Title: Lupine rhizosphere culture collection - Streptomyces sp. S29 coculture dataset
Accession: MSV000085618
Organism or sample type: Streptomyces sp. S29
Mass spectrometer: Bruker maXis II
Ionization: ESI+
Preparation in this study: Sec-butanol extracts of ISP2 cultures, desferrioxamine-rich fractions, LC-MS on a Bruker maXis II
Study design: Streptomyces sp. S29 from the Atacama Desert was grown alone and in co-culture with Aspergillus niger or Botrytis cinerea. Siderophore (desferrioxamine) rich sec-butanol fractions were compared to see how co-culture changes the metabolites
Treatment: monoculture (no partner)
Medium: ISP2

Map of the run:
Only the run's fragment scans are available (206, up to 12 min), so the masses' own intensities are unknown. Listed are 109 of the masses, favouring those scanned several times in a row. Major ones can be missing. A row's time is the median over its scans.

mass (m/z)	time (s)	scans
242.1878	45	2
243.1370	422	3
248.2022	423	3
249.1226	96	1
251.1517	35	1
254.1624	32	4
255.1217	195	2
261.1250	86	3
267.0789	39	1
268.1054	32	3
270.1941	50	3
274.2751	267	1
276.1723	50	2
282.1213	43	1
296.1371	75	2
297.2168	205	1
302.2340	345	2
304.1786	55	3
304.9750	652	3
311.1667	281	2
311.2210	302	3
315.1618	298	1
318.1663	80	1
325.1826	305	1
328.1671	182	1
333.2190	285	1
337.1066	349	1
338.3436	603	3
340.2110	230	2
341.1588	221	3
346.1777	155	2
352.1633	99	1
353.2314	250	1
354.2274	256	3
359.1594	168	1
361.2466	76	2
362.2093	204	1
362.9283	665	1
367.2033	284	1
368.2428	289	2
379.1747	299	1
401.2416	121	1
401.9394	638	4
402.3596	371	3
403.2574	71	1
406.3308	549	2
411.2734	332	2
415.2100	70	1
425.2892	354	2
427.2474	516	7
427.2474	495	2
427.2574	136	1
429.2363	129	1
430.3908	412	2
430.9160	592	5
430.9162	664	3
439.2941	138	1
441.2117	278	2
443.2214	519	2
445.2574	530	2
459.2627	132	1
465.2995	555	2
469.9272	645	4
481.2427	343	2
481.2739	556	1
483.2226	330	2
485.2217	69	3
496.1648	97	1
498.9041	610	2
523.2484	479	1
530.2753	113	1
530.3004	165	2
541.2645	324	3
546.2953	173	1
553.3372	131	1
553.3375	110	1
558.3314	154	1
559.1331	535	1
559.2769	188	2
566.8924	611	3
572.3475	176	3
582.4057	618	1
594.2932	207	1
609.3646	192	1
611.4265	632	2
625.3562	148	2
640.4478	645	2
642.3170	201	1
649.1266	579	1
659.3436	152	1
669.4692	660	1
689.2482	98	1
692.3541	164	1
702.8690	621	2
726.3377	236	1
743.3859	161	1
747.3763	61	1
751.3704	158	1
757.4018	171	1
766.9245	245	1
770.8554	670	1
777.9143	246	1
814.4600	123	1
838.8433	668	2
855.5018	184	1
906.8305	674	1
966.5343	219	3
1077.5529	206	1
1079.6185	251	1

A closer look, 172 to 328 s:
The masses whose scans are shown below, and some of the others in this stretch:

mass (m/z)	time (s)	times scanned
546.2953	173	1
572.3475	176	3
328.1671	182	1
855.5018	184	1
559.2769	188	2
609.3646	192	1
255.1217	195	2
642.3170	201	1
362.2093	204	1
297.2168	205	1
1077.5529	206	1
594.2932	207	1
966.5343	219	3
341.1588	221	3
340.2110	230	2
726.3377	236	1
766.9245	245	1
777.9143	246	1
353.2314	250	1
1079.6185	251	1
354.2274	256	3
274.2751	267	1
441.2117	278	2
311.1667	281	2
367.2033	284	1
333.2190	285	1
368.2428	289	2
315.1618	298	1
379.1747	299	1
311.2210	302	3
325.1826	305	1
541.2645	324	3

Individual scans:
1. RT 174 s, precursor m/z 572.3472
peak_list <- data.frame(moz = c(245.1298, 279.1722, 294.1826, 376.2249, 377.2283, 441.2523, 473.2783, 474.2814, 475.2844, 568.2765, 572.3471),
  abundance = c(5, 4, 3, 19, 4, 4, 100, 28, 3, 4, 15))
Unassigned.

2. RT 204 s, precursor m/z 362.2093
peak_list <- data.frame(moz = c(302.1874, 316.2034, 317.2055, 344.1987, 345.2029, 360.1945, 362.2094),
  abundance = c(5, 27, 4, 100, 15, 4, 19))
Formula candidates: C17H33NO5P+, score 0.45.

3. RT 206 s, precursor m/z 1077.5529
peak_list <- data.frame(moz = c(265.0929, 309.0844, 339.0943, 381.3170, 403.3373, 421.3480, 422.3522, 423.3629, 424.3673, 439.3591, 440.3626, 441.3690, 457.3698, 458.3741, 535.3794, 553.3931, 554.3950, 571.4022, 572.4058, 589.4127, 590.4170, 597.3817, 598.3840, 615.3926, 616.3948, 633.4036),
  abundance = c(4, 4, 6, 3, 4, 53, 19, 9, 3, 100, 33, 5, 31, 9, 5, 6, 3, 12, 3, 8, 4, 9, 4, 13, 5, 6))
[M+H]+ of C52H84O23; a weak lead is CC1(C)CC2C3=CCC4C5(C)CCC(OC6OC(C(=O)O)C(O)C(O)C6OC6OC(CO)C(O)C(O)C6O)C(C)(CO)C5CCC4(C)C3(C)CCC2(C)C(OC2OCC(O)C(OC3OCC(O)C(O)C3O)C2O)C1O or something close to it. Confidence 0.52.
Assigned peaks: 421.3480: C30H45O+ | 423.3629: C30H47O+ | 439.3591: C30H47O2+ | 457.3698: C30H49O3+ | 597.3817: C29H57O12+ | 615.3926: C29H59O13+ | 633.4036: C29H61O14+

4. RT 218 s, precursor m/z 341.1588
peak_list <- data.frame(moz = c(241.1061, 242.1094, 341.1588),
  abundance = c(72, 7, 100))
Formula candidates: C15H26NaO7+, score 0.26.

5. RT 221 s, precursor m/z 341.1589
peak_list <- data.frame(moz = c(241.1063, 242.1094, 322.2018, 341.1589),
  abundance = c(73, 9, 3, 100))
Formula candidates: C15H26NaO7+, score 0.16.

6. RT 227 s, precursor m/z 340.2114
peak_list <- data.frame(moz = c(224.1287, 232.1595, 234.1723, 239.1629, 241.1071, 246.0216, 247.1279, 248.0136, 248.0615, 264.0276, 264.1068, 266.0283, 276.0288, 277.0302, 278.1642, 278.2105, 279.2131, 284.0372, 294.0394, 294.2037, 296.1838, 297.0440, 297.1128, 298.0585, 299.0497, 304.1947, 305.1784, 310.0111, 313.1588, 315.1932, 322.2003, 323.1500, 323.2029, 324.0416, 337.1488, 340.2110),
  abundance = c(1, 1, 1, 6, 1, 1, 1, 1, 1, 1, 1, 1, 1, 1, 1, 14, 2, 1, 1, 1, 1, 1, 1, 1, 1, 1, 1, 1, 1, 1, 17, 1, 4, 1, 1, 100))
Ion formula probably C16H31NNaO5+. Confidence 0.74.
Assigned peaks: 239.1629: C12H24NaO3+ | 294.2037: C15H29NNaO3+ loss of CH2O2 | 296.1838: C14H27NNaO4+ loss of C2H4O | 322.2003: C16H29NNaO4+ loss of H2O | 340.2110: C16H31NNaO5+ (precursor)

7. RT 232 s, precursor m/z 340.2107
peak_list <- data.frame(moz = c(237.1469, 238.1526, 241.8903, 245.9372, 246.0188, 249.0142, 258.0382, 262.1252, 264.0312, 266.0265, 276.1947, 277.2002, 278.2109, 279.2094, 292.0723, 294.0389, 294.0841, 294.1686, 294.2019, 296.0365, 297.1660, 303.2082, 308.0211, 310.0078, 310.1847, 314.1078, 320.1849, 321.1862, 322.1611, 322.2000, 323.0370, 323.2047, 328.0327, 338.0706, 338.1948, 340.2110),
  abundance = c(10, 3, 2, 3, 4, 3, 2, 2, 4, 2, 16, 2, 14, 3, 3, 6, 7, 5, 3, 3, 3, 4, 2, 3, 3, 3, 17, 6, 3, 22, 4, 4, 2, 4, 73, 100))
Ion formula probably C16H31NNaO5+. A better scan would help confirm this.

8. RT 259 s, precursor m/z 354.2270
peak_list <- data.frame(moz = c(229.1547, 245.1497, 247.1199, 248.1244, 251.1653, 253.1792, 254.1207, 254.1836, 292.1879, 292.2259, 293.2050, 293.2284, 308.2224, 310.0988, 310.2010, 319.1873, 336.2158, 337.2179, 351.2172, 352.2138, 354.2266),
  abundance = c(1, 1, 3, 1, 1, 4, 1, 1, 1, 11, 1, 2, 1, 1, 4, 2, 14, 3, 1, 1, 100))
Precursor loses H2O + NH3 to 319.1873. Formula candidates: C17H33NNaO5+, score 0.14.

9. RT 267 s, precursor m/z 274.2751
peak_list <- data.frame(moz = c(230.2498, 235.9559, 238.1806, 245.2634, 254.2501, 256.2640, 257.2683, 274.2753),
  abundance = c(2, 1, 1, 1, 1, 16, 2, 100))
Precursor loses H2O to 256.2640. Formula candidates: C16H36NO2+, score 0.88. If right, neutral C16H35NO2, [M+H]+.

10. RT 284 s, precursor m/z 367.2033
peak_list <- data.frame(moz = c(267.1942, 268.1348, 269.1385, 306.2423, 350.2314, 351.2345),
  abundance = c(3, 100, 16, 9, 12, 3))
Ion formula probably C22H27N2O3+.

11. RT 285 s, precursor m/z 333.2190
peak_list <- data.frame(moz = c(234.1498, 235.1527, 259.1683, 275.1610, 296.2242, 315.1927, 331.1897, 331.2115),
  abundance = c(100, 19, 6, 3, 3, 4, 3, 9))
Ion formula probably C19H29N2O3+. Confidence 0.64.
Assigned peaks: 234.1498: C14H20NO2+ loss of C5H9NO | 259.1683: C17H23O2+ loss of C2H6N2O

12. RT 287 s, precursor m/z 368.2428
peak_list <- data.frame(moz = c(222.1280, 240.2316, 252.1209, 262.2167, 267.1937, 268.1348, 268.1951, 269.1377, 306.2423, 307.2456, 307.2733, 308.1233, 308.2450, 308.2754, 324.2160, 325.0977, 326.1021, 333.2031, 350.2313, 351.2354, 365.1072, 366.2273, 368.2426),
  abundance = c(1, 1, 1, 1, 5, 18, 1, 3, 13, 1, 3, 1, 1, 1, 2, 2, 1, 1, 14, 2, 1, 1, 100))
Ion C18H35NNaO5+, likely [M+Na]+ of C18H35NO5; structure open.

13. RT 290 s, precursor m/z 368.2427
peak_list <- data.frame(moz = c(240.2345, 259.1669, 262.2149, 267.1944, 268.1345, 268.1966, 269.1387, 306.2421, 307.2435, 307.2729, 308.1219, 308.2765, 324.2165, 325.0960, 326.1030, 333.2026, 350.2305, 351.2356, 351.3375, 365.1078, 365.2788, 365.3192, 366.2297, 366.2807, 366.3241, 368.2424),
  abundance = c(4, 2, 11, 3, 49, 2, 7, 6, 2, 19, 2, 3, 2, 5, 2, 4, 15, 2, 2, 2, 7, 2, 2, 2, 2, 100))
Ion C18H35NNaO5+, likely [M+Na]+ of C18H35NO5; structure open.

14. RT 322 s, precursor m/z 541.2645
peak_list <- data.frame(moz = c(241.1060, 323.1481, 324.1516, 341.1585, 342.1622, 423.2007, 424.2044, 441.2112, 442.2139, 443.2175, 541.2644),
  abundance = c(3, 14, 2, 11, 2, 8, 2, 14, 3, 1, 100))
Ion C25H42NaO11+, likely [M+Na]+ of C25H42O11; structure open. Confidence 0.85.
Assigned peaks: 241.1060: C12H17O5+ | 541.2644: C25H42NaO11+ (precursor)

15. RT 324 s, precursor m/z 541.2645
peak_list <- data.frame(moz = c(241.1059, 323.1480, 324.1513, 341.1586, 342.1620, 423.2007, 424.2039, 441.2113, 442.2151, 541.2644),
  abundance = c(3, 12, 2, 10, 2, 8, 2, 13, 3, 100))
Ion C25H42NaO11+, likely [M+Na]+ of C25H42O11; structure open. Confidence 0.85. Class: Carboxylic acids and derivatives.
Assigned peaks: 241.1059: C12H17O5+ | 541.2644: C25H42NaO11+ (precursor)

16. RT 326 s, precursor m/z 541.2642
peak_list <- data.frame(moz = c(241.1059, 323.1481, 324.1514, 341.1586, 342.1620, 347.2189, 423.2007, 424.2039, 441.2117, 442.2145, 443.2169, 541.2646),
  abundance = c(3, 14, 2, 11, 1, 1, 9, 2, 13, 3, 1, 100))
Ion C25H42NaO11+, likely [M+Na]+ of C25H42O11; structure open. Confidence 0.85. Class: Carboxylic acids and derivatives.
Assigned peaks: 241.1059: C12H17O5+ | 347.2189: C19H32NaO4+ | 441.2117: C22H33O9+ | 541.2646: C25H42NaO11+ (precursor)

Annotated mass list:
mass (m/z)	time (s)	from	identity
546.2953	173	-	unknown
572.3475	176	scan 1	unknown
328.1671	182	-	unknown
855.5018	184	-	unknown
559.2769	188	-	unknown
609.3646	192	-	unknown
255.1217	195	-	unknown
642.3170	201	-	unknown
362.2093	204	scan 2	unknown
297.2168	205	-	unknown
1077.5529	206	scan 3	tentatively CC1(C)CC2C3=CCC4C5(C)CCC(OC6OC(C(=O)O)C(O)C(O)C6OC6OC(CO)C(O)C(O)C6O)C(C)(CO)C5CCC4(C)C3(C)CCC2(C)C(OC2OCC(O)C(OC3OCC(O)C(O)C3O)C2O)C1O or an isomer, C52H84O23 [M+H]+
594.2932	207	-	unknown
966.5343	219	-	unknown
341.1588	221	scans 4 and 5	unknown
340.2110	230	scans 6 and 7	tentatively C16H31NNaO5+
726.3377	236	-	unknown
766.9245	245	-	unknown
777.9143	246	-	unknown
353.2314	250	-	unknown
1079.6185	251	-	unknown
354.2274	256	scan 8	unknown
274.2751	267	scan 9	unknown
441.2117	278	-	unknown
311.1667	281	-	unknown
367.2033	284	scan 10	tentatively C22H27N2O3+
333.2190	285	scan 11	tentatively C19H29N2O3+
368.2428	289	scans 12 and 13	probably C18H35NO5 [M+Na]+
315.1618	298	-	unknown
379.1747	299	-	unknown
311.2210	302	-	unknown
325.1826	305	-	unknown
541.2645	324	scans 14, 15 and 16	probably C25H42O11 [M+Na]+